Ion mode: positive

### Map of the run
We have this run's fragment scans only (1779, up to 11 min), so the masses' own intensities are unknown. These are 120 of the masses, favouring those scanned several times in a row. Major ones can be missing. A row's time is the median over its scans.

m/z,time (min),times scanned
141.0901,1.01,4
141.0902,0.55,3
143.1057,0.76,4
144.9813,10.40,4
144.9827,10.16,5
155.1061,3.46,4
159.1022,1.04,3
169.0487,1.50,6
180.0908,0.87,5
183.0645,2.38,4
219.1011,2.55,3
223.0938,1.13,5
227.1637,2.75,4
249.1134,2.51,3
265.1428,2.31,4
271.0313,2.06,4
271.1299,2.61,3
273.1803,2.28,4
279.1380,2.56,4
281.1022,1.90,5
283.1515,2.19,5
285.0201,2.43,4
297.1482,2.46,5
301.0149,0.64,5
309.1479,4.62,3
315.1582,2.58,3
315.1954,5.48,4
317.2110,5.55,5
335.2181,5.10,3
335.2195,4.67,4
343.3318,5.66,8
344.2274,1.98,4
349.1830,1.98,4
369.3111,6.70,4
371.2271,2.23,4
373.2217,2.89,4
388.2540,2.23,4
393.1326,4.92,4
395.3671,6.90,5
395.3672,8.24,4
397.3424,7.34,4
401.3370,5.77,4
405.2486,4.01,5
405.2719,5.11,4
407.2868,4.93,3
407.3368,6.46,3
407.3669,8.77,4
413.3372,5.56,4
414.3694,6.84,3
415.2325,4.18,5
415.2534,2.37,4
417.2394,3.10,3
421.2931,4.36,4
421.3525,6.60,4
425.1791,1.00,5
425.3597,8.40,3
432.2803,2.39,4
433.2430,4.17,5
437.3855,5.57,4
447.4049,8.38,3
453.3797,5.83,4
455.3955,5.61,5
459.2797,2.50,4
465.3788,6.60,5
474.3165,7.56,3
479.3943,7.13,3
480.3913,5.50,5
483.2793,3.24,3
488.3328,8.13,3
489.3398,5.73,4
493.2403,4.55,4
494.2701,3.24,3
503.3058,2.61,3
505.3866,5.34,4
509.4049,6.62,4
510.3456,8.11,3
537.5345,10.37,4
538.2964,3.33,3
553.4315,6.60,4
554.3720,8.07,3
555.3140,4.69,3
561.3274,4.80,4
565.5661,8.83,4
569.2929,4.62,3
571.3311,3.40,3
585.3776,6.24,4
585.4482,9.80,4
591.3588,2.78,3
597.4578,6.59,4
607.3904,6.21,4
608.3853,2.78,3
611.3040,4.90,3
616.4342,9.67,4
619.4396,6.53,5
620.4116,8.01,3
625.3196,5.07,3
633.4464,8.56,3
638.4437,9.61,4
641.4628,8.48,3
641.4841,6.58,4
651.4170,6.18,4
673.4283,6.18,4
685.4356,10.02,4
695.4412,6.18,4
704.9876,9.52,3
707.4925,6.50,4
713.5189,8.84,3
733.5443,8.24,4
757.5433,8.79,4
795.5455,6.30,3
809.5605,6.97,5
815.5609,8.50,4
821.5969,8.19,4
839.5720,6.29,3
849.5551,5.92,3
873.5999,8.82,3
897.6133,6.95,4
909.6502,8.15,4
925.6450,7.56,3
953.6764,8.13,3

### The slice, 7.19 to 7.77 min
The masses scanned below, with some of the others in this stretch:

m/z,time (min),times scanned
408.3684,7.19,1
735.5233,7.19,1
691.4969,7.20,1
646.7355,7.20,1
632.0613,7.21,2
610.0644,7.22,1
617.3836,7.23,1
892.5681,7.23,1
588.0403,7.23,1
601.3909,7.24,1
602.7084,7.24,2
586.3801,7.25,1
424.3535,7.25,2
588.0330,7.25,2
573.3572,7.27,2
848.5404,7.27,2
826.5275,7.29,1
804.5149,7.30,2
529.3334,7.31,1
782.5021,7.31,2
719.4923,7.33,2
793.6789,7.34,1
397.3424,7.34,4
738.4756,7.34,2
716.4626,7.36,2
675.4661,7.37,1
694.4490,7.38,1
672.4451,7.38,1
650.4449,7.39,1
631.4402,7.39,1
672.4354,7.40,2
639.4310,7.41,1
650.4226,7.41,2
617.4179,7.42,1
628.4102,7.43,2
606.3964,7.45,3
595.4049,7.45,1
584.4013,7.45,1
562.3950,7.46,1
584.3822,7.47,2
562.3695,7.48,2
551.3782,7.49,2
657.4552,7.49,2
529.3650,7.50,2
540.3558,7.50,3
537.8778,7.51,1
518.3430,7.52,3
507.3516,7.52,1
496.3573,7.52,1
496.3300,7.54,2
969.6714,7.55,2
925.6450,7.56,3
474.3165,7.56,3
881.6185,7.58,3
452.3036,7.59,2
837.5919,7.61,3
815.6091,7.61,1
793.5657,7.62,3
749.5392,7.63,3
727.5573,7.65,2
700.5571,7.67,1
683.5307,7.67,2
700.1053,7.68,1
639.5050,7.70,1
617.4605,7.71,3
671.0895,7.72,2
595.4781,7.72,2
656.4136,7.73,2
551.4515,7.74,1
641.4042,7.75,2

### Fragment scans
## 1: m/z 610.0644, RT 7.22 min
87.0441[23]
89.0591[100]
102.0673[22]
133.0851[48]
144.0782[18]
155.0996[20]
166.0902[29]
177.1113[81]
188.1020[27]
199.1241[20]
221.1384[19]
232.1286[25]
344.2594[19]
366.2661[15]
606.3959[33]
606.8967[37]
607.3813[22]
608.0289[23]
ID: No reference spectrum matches. No formula scored well. Small ions: 89.0591 C4H9O2+, 87.0441 C4H7O2+.

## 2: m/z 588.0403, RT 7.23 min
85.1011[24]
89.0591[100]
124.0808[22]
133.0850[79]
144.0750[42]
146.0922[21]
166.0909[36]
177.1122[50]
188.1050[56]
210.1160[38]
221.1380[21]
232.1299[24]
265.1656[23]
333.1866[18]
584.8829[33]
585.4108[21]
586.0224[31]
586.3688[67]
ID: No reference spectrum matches. No formula scored well. Small ions: 146.0922 C5H12N3O2+, 89.0591 C4H9O2+, 85.1011 C6H13+.

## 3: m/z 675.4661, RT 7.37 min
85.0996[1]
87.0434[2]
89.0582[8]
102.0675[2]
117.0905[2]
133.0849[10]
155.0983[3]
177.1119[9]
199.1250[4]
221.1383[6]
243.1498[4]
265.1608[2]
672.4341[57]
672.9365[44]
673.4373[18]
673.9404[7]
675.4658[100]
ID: Tentative composition C34H68NaO11+. Much of the strong signal is not assigned to this ion.

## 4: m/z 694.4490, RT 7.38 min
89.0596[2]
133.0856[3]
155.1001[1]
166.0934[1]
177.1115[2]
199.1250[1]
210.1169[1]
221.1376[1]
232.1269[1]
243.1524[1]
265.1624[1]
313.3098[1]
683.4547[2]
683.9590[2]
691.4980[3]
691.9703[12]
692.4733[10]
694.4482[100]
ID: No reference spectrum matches. No formula scored well. Small ions: 133.0856 C6H13O3+, 89.0596 C4H9O2+.

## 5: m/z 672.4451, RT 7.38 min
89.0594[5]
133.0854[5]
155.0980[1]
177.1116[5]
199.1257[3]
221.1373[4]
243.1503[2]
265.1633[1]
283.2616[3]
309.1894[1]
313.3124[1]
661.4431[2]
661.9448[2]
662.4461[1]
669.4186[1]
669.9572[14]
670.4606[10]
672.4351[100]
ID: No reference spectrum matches. No formula scored well. Small ions: 89.0594 C4H9O2+.

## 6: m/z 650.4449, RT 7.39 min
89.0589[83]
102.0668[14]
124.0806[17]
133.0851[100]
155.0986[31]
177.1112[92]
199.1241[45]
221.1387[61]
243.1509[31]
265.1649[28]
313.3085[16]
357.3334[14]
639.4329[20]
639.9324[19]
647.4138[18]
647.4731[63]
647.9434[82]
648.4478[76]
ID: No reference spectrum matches. No formula scored well. Small ions: 89.0589 C4H9O2+.

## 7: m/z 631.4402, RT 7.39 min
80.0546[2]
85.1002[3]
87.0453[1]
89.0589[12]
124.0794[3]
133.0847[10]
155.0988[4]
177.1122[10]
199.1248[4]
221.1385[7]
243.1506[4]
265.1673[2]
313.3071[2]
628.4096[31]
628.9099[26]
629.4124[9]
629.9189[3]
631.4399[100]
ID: Tentative composition C32H64NaO10+.

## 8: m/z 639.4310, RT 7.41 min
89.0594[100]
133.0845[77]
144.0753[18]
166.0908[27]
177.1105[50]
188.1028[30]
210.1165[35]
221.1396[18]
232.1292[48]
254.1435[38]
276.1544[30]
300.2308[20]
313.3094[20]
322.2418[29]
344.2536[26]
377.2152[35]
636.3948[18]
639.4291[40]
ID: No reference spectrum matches. No formula scored well. Small ions: 89.0594 C4H9O2+.

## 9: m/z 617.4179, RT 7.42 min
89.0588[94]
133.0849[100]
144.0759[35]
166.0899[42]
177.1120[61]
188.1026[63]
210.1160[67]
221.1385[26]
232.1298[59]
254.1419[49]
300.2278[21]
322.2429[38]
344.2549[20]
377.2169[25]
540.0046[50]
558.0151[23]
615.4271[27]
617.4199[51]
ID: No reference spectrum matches. No formula scored well. Small ions: 144.0759 C5H10N3O2+, 89.0588 C4H9O2+.

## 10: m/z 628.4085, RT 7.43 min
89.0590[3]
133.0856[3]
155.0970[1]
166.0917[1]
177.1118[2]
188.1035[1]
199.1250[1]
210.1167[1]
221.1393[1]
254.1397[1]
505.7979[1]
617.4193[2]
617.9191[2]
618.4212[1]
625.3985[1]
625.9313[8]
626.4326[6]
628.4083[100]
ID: Tentative composition C30H62NO10S+. A better scan would help confirm this.

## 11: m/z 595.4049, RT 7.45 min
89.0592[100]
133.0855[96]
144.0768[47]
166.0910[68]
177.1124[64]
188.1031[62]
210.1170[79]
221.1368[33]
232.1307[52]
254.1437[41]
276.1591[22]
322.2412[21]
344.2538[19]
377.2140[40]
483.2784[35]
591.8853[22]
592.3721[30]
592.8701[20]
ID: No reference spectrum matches. No formula scored well. Small ions: 133.0855 C6H13O3+, 89.0592 C4H9O2+.

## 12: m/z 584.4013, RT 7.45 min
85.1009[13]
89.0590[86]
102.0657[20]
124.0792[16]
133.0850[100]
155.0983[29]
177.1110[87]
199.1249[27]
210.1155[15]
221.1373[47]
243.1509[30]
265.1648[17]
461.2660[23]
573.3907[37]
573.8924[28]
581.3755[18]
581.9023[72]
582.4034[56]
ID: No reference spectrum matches. No formula scored well. Small ions: 102.0657 C3H8N3O+, 89.0590 C4H9O2+, 85.1009 C6H13+.

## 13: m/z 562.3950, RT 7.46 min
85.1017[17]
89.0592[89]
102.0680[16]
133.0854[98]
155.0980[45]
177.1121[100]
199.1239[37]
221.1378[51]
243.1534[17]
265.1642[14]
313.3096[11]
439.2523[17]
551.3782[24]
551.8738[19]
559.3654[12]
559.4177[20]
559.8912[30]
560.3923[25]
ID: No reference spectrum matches. No formula scored well. Small ions: 89.0592 C4H9O2+, 85.1017 C6H13+.

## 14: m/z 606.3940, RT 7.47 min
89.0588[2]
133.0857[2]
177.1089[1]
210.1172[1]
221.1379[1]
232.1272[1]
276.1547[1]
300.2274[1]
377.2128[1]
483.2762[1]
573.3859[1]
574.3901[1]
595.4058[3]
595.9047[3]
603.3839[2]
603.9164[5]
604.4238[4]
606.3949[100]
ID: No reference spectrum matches. No formula scored well. Small ions: 133.0857 C6H13O3+.

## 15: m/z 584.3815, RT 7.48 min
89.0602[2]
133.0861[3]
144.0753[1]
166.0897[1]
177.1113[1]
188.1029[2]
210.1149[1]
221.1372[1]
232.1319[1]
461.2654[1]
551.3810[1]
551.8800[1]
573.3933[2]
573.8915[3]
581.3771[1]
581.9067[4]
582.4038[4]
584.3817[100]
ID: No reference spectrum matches. No formula scored well. Small ions: 133.0861 C6H13O3+, 89.0602 C4H9O2+.

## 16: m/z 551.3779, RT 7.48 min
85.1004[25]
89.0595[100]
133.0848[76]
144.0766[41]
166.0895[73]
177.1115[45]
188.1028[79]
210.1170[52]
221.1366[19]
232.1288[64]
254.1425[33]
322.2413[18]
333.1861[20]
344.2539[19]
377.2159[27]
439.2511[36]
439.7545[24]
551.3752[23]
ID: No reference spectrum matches. No formula scored well. Small ions: 144.0766 C5H10N3O2+, 89.0595 C4H9O2+, 85.1004 C6H13+.

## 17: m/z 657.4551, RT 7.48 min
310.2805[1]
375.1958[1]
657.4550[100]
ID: Tentative composition C34H66NaO10+. A better scan would help confirm this.

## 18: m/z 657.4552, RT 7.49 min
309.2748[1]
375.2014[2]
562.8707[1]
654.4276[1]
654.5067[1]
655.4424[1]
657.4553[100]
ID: Tentative composition C34H66NaO10+. A better scan would help confirm this.

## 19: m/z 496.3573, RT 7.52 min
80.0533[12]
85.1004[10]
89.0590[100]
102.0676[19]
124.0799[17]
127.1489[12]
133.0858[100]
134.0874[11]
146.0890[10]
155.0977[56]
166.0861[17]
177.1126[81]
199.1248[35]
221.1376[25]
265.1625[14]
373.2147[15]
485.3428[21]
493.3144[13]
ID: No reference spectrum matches. No formula scored well. Small ions: 133.0858 C6H13O3+, 89.0590 C4H9O2+, 85.1004 C6H13+.

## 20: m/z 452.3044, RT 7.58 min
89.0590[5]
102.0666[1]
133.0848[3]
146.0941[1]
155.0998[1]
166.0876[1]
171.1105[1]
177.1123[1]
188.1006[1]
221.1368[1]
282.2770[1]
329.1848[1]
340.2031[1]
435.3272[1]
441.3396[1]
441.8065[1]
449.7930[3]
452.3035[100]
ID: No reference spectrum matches. No formula scored well. Small ions: 89.0590 C4H9O2+.

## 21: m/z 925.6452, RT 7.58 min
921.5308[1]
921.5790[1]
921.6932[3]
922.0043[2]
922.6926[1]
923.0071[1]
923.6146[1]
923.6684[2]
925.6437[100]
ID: Tentative composition C46H94NaO16+. Another ion of the same compound would help confirm this.

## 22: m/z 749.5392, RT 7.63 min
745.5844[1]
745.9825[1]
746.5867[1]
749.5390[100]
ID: Tentative composition C38H78NaO12+. Another ion of the same compound would help confirm this.

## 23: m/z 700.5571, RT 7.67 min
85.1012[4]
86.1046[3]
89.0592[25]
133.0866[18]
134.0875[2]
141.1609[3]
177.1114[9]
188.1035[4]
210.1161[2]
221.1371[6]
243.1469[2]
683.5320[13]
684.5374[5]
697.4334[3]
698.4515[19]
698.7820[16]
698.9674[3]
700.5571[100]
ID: Likely CCCCCCCCCCCCCCCCOCCOCCOCCOCCOCCOCCOCCOCCOCCOCCO or a close isomer (C36H74O11, [M+NH4]+). (p = 0.75).
Annotated peaks: m/z 700.5571 C36H78NO11+ precursor; m/z 683.5320 C36H75O11+ loss of NH3; m/z 221.1371 C10H21O5+; m/z 133.0866 C6H13O3+; m/z 89.0592 C4H9O2+; m/z 85.1012 C6H13+

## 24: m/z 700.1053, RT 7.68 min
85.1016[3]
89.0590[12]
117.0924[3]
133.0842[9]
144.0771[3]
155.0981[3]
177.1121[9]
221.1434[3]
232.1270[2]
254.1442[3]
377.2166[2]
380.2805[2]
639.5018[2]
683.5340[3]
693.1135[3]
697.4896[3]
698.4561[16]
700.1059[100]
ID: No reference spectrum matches. No formula scored well. Small ions: 89.0590 C4H9O2+, 85.1016 C6H13+.

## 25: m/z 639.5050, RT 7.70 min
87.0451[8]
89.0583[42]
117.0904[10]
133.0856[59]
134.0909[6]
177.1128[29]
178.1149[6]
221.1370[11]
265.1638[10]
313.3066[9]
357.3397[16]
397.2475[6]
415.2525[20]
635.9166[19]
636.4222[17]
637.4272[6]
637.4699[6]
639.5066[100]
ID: Tentative composition C34H71O10+. A better scan would help confirm this.

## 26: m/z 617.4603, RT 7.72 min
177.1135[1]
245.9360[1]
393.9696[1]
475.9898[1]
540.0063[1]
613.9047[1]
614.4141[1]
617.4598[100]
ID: Tentative composition C32H66NaO9+. Another ion of the same compound would help confirm this.

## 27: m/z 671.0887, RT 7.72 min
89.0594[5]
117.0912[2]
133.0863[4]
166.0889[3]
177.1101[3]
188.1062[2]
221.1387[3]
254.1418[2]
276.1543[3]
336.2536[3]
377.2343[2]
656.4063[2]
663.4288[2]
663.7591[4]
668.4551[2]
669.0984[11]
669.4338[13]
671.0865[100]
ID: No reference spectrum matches. No formula scored well. Small ions: 133.0863 C6H13O3+, 117.0912 C6H13O2+, 89.0594 C4H9O2+.

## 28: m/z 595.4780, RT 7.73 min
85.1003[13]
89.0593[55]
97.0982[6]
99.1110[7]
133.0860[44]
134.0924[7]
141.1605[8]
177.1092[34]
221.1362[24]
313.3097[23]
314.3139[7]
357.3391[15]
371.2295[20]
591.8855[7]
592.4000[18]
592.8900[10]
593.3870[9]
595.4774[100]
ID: Tentative composition C32H67O9+. A better scan would help confirm this.

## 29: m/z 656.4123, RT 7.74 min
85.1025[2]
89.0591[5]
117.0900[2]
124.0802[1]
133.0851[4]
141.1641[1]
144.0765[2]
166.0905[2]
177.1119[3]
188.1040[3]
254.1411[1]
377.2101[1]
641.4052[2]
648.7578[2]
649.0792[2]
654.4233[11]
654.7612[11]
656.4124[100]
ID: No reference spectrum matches. No formula scored well. Small ions: 144.0765 C5H10N3O2+, 141.1641 C10H21+, 89.0591 C4H9O2+.

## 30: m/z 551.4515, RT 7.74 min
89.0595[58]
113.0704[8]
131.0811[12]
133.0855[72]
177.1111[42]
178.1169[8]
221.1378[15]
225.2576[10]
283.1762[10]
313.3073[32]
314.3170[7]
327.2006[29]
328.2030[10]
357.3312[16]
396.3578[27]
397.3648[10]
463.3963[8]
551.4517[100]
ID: Likely formula C30H62O8 ([M+H]+, ion C30H63O8+). A better scan would help confirm this. (p = 0.87).
Annotated peaks: m/z 551.4517 C30H63O8+ precursor; m/z 463.3963 C26H55O6+ loss of C4H8O2; m/z 327.2006 C14H31O8+; m/z 225.2576 C16H33+
Ranked candidates for C30H62O8 [M+H]+: CCCCCCCCCCCCCCCCOCCOCCOCCOCCOCCOCCOCCO (28%); none of these (72%)

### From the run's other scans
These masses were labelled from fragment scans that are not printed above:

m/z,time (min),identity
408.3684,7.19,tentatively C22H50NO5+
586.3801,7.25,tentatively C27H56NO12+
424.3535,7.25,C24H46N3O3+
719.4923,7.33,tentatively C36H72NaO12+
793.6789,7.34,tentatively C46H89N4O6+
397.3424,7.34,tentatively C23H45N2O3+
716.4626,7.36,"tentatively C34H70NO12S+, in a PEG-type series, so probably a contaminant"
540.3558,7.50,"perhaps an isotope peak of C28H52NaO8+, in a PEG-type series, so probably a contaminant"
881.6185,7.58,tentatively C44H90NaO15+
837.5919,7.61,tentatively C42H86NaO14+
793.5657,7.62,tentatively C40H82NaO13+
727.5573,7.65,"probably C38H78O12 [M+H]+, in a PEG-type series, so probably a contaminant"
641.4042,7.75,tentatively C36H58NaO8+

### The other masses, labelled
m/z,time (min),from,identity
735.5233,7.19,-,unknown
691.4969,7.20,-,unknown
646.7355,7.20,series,"likely an ethoxylated polymer, in a series 44.026 Da apart in neutral mass"
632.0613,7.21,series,"likely an ethoxylated polymer, in a series 44.026 Da apart in neutral mass"
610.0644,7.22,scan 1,unknown
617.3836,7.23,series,"likely an ethoxylated polymer, in a series 44.026 Da apart in neutral mass"
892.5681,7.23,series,"likely an ethoxylated polymer, in a series 44.026 Da apart in neutral mass"
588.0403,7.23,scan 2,unknown
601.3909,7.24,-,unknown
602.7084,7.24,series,"likely an ethoxylated polymer, in a series 44.026 Da apart in neutral mass"
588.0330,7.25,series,"likely an ethoxylated polymer, in a series 44.026 Da apart in neutral mass"
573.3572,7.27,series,"likely an ethoxylated polymer, in a series 44.026 Da apart in neutral mass"
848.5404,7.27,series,"likely an ethoxylated polymer, in a series 44.026 Da apart in neutral mass"
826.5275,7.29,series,"likely an ethoxylated polymer, in a series 44.026 Da apart in neutral mass"
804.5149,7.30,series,"likely an ethoxylated polymer, in a series 44.026 Da apart in neutral mass"
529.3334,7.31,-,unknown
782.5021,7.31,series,"likely an ethoxylated polymer, in a series 44.026 Da apart in neutral mass"
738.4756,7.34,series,"likely an ethoxylated polymer, in a series 44.026 Da apart in neutral mass"
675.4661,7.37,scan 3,tentatively C34H68NaO11+ (the spectrum may be mixed)
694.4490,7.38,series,"likely an ethoxylated polymer, in a series 44.026 Da apart in neutral mass"
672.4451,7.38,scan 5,unknown
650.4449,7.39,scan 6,unknown
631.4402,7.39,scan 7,tentatively C32H64NaO10+
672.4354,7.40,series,"likely an ethoxylated polymer, in a series 44.026 Da apart in neutral mass"
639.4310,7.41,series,"likely an ethoxylated polymer, in a series 44.026 Da apart in neutral mass"
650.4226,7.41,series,"likely an ethoxylated polymer, in a series 44.026 Da apart in neutral mass"
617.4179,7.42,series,"likely an ethoxylated polymer, in a series 44.026 Da apart in neutral mass"
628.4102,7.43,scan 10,"tentatively C30H62NO10S+, in a PEG-type series, so probably a contaminant"
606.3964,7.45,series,"likely an ethoxylated polymer, in a series 44.026 Da apart in neutral mass"
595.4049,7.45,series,"likely an ethoxylated polymer, in a series 44.026 Da apart in neutral mass"
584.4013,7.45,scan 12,unknown
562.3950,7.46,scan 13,unknown
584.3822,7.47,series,"likely an ethoxylated polymer, in a series 44.026 Da apart in neutral mass"
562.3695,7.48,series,"likely an ethoxylated polymer, in a series 44.026 Da apart in neutral mass"
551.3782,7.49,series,"likely an ethoxylated polymer, in a series 44.026 Da apart in neutral mass"
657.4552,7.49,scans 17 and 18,tentatively C34H66NaO10+
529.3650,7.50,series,"likely an ethoxylated polymer, in a series 44.026 Da apart in neutral mass"
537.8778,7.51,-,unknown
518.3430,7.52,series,"likely an ethoxylated polymer, in a series 44.026 Da apart in neutral mass"
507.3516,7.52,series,"likely an ethoxylated polymer, in a series 44.026 Da apart in neutral mass"
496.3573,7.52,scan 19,unknown
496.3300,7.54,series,"likely an ethoxylated polymer, in a series 44.026 Da apart in neutral mass"
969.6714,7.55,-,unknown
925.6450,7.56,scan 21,tentatively C46H94NaO16+
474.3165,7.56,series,"likely an ethoxylated polymer, in a series 44.026 Da apart in neutral mass"
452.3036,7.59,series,"likely an ethoxylated polymer, in a series 44.026 Da apart in neutral mass"
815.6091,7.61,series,"likely an ethoxylated polymer, in a series 44.026 Da apart in neutral mass"
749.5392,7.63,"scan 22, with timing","probably [M+Na]+ of the molecule that gives 727.5573 (C38H78O12), in a PEG-type series, so probably a contaminant"
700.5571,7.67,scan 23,"likely CCCCCCCCCCCCCCCCOCCOCCOCCOCCOCCOCCOCCOCCOCCOCCO or an isomer, C36H74O11 [M+NH4]+, usually a lab contaminant"
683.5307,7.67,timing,"probably [M+H]+ of the molecule that gives 700.5571 (C36H74O11), usually a lab contaminant"
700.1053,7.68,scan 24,unknown
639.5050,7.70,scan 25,"tentatively C34H71O10+, in a PEG-type series, so probably a contaminant"
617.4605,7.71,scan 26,tentatively C32H66NaO9+
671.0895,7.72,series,"likely an ethoxylated polymer, in a series 44.026 Da apart in neutral mass"
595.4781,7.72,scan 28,"tentatively C32H67O9+, in a PEG-type series, so probably a contaminant"
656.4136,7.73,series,"likely an ethoxylated polymer, in a series 44.026 Da apart in neutral mass"
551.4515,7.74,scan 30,"probably C30H62O8 [M+H]+, in a PEG-type series, so probably a contaminant"

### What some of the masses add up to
- At 7.65 min, 2 masses probably come from one molecule, C38H78O12, in a PEG-type series, so probably a contaminant: 727.5573 [M+H]+ and 749.5392 [M+Na]+.
- At 7.67 min, 2 masses probably come from one molecule, likely CCCCCCCCCCCCCCCCOCCOCCOCCOCCOCCOCCOCCOCCOCCOCCO or an isomer (C36H74O11), usually a lab contaminant: 700.5571 [M+NH4]+ and 683.5307 [M+H]+.